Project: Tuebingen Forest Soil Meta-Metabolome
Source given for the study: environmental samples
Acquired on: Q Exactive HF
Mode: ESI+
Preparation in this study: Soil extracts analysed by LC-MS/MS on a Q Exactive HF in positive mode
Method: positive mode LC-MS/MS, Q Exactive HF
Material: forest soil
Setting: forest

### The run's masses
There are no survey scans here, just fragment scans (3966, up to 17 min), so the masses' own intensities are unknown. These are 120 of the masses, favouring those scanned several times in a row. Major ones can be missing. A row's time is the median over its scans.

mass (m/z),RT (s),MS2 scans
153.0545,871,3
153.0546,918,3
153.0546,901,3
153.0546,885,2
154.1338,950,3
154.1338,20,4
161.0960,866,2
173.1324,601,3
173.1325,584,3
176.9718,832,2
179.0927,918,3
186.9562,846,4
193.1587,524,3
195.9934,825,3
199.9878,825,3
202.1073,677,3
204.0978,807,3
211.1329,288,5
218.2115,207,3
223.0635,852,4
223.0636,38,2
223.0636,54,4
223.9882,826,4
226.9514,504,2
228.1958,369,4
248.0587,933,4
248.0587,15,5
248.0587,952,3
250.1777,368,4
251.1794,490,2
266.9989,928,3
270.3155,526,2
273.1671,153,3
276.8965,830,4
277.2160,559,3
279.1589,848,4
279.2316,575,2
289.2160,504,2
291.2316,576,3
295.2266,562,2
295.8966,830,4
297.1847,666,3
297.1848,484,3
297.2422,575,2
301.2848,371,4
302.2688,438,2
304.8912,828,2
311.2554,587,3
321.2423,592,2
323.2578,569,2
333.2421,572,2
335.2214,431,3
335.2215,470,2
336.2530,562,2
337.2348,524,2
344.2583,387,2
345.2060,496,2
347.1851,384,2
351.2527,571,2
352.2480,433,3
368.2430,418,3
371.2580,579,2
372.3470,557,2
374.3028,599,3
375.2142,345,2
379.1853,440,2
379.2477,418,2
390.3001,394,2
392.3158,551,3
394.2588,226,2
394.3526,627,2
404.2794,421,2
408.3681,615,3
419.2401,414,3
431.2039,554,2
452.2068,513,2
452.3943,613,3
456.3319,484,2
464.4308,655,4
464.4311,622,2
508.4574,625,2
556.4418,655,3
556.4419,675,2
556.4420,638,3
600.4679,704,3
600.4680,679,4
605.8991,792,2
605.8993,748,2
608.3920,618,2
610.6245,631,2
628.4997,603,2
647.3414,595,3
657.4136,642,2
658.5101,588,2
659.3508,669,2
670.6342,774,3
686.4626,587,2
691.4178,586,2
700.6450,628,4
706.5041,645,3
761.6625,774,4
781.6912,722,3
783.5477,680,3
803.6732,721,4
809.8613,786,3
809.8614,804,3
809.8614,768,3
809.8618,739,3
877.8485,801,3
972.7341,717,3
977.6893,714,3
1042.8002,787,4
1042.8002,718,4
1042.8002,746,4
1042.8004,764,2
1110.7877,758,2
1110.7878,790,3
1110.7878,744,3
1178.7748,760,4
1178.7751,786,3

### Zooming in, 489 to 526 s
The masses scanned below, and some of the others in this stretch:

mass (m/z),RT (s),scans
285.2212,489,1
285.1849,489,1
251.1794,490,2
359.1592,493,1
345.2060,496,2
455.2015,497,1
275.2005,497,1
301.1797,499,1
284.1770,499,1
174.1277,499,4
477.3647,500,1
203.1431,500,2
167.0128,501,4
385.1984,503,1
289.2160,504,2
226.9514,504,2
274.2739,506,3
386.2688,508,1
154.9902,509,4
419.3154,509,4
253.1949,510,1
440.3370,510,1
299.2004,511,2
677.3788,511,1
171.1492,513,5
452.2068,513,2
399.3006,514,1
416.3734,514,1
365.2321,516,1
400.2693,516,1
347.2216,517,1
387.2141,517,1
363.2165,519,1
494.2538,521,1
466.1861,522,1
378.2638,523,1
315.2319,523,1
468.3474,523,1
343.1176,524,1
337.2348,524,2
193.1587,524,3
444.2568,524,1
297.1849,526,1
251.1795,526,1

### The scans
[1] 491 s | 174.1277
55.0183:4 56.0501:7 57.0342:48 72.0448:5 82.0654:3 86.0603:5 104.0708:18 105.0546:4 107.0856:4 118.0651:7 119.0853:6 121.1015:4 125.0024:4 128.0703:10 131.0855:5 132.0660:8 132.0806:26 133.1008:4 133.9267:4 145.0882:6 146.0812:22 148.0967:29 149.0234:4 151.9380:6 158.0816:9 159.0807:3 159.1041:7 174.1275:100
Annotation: Ion formula probably C12H16N+.

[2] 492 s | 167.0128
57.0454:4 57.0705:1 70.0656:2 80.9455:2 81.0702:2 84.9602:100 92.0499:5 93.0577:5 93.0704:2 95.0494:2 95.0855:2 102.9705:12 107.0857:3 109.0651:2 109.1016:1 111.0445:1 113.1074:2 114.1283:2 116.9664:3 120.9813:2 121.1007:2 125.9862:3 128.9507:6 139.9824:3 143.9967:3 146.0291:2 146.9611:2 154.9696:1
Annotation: Likely inorganic or metal-containing ion.

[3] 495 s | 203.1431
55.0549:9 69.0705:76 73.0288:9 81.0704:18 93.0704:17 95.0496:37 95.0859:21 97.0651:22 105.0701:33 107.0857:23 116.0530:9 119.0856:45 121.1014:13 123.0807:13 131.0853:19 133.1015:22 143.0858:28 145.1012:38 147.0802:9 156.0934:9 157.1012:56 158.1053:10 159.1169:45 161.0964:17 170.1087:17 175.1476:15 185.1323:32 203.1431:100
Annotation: The ion is C14H19O+.
Peak assignments: 203.1431: precursor | 185.1323: C14H17+ (loss of H2O) | 175.1476: C13H19+ (loss of CO) | 170.1087: C13H14+• | 161.0964: C11H13O+ (loss of C3H6) | 159.1169: C12H15+ (loss of C2H4O) | 157.1012: C12H13+ (loss of C2H6O) | 156.0934: C12H12+• | 147.0802: C10H11O+ (loss of C4H8) | 145.1012: C11H13+ (loss of C3H6O) | 143.0858: C11H11+ (loss of C3H8O) | 133.1015: C10H13+ (loss of C4H6O) | 131.0853: C10H11+ (loss of C4H8O) | 123.0807: C8H11O+ (loss of C6H8) | 121.1014: C9H13+ (loss of C5H6O) | 119.0856: C9H11+ (loss of C5H8O) | 107.0857: C8H11+ (loss of C6H8O) | 105.0701: C8H9+ (loss of C6H10O) | 97.0651: C6H9O+ | 95.0859: C7H11+ | 95.0496: C6H7O+ | 93.0704: C7H9+ | 81.0704: C6H9+ | 69.0705: C5H9+ | 55.0549: C4H7+

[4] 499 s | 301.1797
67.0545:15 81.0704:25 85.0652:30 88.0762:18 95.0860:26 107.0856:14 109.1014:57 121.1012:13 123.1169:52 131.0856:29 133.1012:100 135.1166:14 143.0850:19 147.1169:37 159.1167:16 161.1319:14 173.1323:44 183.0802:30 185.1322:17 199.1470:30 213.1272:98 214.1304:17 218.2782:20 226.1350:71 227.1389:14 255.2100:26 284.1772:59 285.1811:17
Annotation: The ion is C19H25O3+.
Peak assignments: 284.1772: C19H24O2+• | 226.1350: C16H18O+• | 213.1272: C15H17O+ (loss of C4H8O2) | 185.1322: C14H17+ | 183.0802: C13H11O+ | 173.1323: C13H17+ | 161.1319: C12H17+ | 159.1167: C12H15+ | 147.1169: C11H15+ | 143.0850: C11H11+ | 135.1166: C10H15+ | 133.1012: C10H13+ | 131.0856: C10H11+ | 123.1169: C9H15+ | 121.1012: C9H13+ | 109.1014: C8H13+ | 107.0856: C8H11+ | 95.0860: C7H11+ | 85.0652: C5H9O+ | 81.0704: C6H9+ | 67.0545: C5H7+

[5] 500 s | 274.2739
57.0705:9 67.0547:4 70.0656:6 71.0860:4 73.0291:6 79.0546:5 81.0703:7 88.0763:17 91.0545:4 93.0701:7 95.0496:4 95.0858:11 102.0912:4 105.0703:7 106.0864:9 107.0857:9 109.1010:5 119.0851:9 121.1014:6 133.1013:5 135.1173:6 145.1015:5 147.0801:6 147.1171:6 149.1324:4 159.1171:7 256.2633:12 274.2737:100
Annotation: The ion is C16H36NO2+.
Peak assignments: 274.2737: precursor | 256.2633: C16H34NO+ (loss of H2O) | 149.1324: C11H17+ | 135.1173: C10H15+ | 121.1014: C9H13+ | 109.1010: C8H13+ | 107.0857: C8H11+ | 95.0858: C7H11+ | 93.0701: C7H9+ | 81.0703: C6H9+ | 79.0546: C6H7+ | 73.0291: C3H5O2+ | 71.0860: C5H11+ | 67.0547: C5H7+ | 57.0705: C4H9+

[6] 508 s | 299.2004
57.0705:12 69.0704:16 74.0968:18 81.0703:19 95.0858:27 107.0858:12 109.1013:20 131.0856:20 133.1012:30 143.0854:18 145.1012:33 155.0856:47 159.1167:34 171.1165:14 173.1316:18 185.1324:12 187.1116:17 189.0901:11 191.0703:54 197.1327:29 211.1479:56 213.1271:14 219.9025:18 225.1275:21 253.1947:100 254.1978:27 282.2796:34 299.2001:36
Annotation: The ion is C20H27O2+.
Peak assignments: 299.2001: precursor | 253.1947: C19H25+ (loss of CH2O2) | 225.1275: C16H17O+ (loss of C4H10O) | 213.1271: C15H17O+ (loss of C5H10O) | 211.1479: C16H19+ (loss of C4H8O2) | 197.1327: C15H17+ | 187.1116: C13H15O+ | 185.1324: C14H17+ | 171.1165: C13H15+ | 159.1167: C12H15+ | 155.0856: C12H11+ | 145.1012: C11H13+ | 143.0854: C11H11+ | 133.1012: C10H13+ | 131.0856: C10H11+ | 109.1013: C8H13+ | 107.0858: C8H11+ | 95.0858: C7H11+ | 81.0703: C6H9+ | 69.0704: C5H9+ | 57.0705: C4H9+
Candidates, with the chance of each: 7% CC(C)c1ccc2c(c1)C(O)CC1C(C)(C(=O)O)CCCC21C as [M+H-H2O]+ | 3% CC(C)c1ccc2c(c1)CC1OC(=O)C3(C)CCCC2(C)C13 as [M+H]+ | 90% not listed

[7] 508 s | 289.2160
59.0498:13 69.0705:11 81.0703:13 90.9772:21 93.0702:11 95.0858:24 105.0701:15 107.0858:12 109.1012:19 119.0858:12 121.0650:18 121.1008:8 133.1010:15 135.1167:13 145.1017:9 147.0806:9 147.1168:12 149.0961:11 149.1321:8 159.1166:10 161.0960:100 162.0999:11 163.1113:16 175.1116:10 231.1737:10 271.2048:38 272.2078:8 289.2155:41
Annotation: The ion is C19H29O2+.
Peak assignments: 289.2155: precursor | 175.1116: C12H15O+ | 163.1113: C11H15O+ | 161.0960: C11H13O+ | 159.1166: C12H15+ | 149.1321: C11H17+ | 149.0961: C10H13O+ | 147.1168: C11H15+ | 147.0806: C10H11O+ | 145.1017: C11H13+ | 135.1167: C10H15+ | 133.1010: C10H13+ | 121.1008: C9H13+ | 121.0650: C8H9O+ | 119.0858: C9H11+ | 109.1012: C8H13+ | 107.0858: C8H11+ | 105.0701: C8H9+ | 95.0858: C7H11+ | 93.0702: C7H9+ | 81.0703: C6H9+ | 69.0705: C5H9+ | 59.0498: C3H7O+
Candidates for C19H28O2 [M+H]+, with the chance of each: 7% CC12CC(=O)C3C(CCC4CCCCC43C)C1CCC2=O | 5% CC12CCC(=O)C1C1CCC3CCCCC3(C)C1C(=O)C2 | 4% 18-Norabieta-8,11,13-triene-4,15-diol, CC(C)(O)c1ccc2c(c1)CCC1C(C)(O)CCCC21C | 84% not listed

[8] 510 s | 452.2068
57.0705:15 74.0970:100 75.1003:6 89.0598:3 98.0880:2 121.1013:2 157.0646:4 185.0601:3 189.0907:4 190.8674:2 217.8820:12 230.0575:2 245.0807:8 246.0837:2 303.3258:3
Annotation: Candidate ion formulas, none certain: C26H30NO6+, score 0.78. Top candidate: [M+H]+ of C26H29NO6. Under C26H30NO6+: assigned ions: 245.0807 C14H13O4+, 74.0970 C4H12N+, 57.0705 C4H9+.

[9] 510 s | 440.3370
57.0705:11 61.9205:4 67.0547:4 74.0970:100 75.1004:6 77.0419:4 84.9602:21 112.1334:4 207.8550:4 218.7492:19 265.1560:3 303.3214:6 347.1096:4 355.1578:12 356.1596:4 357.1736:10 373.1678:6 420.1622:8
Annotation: Ion formula probably C25H46NO5+.
Peak assignments: 57.0705: C4H9+

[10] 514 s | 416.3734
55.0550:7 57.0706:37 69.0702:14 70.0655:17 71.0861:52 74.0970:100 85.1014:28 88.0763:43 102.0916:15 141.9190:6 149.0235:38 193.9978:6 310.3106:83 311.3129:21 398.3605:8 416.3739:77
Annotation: The ion is C24H50NO4+.
Peak assignments: 416.3739: precursor | 310.3106: C20H40NO+ | 102.0916: C5H12NO+ | 88.0763: C4H10NO+ | 85.1014: C6H13+ | 74.0970: C4H12N+ | 71.0861: C5H11+ | 70.0655: C4H8N+ | 69.0702: C5H9+ | 57.0706: C4H9+ | 55.0550: C4H7+

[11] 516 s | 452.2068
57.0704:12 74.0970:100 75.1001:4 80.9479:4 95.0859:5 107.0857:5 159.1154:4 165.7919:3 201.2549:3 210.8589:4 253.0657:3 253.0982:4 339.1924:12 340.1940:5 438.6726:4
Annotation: Small ions: 107.0857 C8H11+, 74.0970 C4H12N+, 57.0704 C4H9+.

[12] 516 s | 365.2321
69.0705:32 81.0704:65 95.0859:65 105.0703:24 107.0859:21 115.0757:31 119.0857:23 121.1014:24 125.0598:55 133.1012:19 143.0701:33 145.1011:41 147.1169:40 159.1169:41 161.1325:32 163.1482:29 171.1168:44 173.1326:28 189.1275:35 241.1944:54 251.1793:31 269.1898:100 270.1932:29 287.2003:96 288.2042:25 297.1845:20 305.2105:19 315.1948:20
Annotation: The ion is C21H33O5+.
Peak assignments: 297.1845: C20H25O2+ | 287.2003: C19H27O2+ (loss of C2H6O3) | 269.1898: C19H25O+ | 251.1793: C19H23+ | 189.1275: C13H17O+ | 173.1326: C13H17+ | 171.1168: C13H15+ | 163.1482: C12H19+ | 161.1325: C12H17+ | 159.1169: C12H15+ | 147.1169: C11H15+ | 145.1011: C11H13+ | 143.0701: C7H11O3+ | 133.1012: C10H13+ | 125.0598: C7H9O2+ | 121.1014: C9H13+ | 119.0857: C9H11+ | 115.0757: C6H11O2+ | 107.0859: C8H11+ | 105.0703: C8H9+ | 95.0859: C7H11+ | 81.0704: C6H9+ | 69.0705: C5H9+

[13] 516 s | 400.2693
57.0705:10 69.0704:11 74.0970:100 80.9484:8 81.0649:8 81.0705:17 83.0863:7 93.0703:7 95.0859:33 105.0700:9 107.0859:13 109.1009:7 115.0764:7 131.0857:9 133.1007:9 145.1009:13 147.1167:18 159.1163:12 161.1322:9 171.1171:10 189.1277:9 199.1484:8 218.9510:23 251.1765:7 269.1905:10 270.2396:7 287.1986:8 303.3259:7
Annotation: Ion formula probably C21H38NO6+.
Peak assignments: 269.1905: C19H25O+ | 199.1484: C15H19+ | 189.1277: C13H17O+ | 171.1171: C13H15+ | 161.1322: C12H17+ | 159.1163: C12H15+ | 147.1167: C11H15+ | 145.1009: C11H13+ | 133.1007: C10H13+ | 131.0857: C10H11+ | 115.0764: C6H11O2+ | 109.1009: C8H13+ | 107.0859: C8H11+ | 105.0700: C8H9+ | 95.0859: C7H11+ | 93.0703: C7H9+ | 83.0863: C6H11+ | 81.0705: C6H9+ | 74.0970: C4H12N+ | 69.0704: C5H9+ | 57.0705: C4H9+

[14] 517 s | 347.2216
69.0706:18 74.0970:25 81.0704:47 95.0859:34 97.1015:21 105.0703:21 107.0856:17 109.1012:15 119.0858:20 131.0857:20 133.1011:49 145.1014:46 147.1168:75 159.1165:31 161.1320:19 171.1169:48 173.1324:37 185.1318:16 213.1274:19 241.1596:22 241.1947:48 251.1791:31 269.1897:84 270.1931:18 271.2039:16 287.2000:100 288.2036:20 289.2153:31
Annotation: The ion is C21H31O4+.
Peak assignments: 287.2000: C19H27O2+ (loss of C2H4O2) | 269.1897: C19H25O+ (loss of C2H6O3) | 251.1791: C19H23+ | 241.1947: C18H25+ | 241.1596: C17H21O+ | 213.1274: C15H17O+ | 173.1324: C13H17+ | 171.1169: C13H15+ | 161.1320: C12H17+ | 159.1165: C12H15+ | 147.1168: C11H15+ | 145.1014: C11H13+ | 133.1011: C10H13+ | 131.0857: C10H11+ | 119.0858: C9H11+ | 109.1012: C8H13+ | 107.0856: C8H11+ | 105.0703: C8H9+ | 97.1015: C7H13+ | 95.0859: C7H11+ | 81.0704: C6H9+ | 69.0706: C5H9+

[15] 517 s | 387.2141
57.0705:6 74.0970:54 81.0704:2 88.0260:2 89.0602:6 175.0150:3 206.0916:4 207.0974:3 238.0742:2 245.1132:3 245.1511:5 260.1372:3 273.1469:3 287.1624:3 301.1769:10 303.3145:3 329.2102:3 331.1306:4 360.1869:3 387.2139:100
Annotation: Ion formula probably C21H32NaO5+. This scan alone may not settle the call.

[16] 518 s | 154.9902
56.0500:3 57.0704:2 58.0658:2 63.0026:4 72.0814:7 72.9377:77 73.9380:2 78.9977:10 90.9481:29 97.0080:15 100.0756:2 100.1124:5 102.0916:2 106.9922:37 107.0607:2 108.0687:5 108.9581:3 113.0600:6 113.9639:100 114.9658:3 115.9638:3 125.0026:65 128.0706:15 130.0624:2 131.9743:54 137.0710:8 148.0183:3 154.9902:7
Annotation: Likely iron adduct ion: FeC4H7N2O+.

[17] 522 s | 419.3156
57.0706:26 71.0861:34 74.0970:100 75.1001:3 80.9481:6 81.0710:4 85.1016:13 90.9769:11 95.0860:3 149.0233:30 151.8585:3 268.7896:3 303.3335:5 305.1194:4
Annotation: The ion is C26H43O4+. Some main peaks are unassigned, so the spectrum may be mixed.

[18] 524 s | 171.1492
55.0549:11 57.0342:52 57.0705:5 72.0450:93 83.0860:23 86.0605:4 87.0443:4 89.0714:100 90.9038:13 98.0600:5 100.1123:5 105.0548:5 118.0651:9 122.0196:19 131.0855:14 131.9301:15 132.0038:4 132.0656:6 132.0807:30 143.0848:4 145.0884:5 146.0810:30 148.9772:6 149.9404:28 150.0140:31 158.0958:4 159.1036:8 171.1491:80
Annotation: Likely formula C9H18N2O ([M+H]+, ion C9H19N2O+).
Peak assignments: 171.1491: precursor | 100.1123: C6H14N+ (loss of C3H5NO) | 98.0600: C5H8NO+ (loss of C4H11N) | 89.0714: C3H9N2O+ (loss of C6H10) | 86.0605: C4H8NO+ (loss of C5H11N) | 83.0860: C6H11+ (loss of C3H8N2O) | 72.0450: C3H6NO+ (loss of C6H13N) | 57.0705: C4H9+ | 57.0342: C3H5O+ | 55.0549: C4H7+

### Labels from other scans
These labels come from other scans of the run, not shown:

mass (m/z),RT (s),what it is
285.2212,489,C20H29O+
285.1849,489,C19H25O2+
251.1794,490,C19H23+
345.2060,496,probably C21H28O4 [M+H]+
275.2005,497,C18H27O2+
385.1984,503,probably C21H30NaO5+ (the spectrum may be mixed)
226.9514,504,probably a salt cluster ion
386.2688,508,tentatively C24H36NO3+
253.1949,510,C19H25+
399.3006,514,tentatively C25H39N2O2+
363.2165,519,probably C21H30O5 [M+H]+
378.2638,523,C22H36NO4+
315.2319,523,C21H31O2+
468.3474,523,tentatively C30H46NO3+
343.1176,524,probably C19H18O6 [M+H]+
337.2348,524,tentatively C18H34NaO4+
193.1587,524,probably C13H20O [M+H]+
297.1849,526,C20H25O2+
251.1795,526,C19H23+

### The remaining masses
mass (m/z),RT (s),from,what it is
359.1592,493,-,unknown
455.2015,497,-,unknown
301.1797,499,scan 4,C19H25O3+
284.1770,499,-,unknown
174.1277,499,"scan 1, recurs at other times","tentatively C12H16N+ (perhaps background, or a peak's tail)"
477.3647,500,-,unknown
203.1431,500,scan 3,C14H19O+
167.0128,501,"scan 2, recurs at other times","probably an inorganic or metal-containing ion (perhaps background, or a peak's tail)"
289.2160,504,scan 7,C19H29O2+
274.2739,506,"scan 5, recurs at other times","C16H36NO2+ (perhaps background, or a peak's tail)"
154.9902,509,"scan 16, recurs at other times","probably an iron adduct ion (perhaps background, or a peak's tail)"
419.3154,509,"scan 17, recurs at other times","probably C26H43O4+ (the spectrum may be mixed) (perhaps background, or a peak's tail)"
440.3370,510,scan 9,tentatively C25H46NO5+
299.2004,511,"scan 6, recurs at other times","C20H27O2+ (perhaps background, or a peak's tail)"
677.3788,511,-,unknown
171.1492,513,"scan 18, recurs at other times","probably C9H18N2O [M+H]+ (perhaps background, or a peak's tail)"
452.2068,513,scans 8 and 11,unknown
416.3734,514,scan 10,C24H50NO4+
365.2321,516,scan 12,C21H33O5+
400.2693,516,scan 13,tentatively C21H38NO6+
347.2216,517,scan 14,C21H31O4+
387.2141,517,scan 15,tentatively C21H32NaO5+
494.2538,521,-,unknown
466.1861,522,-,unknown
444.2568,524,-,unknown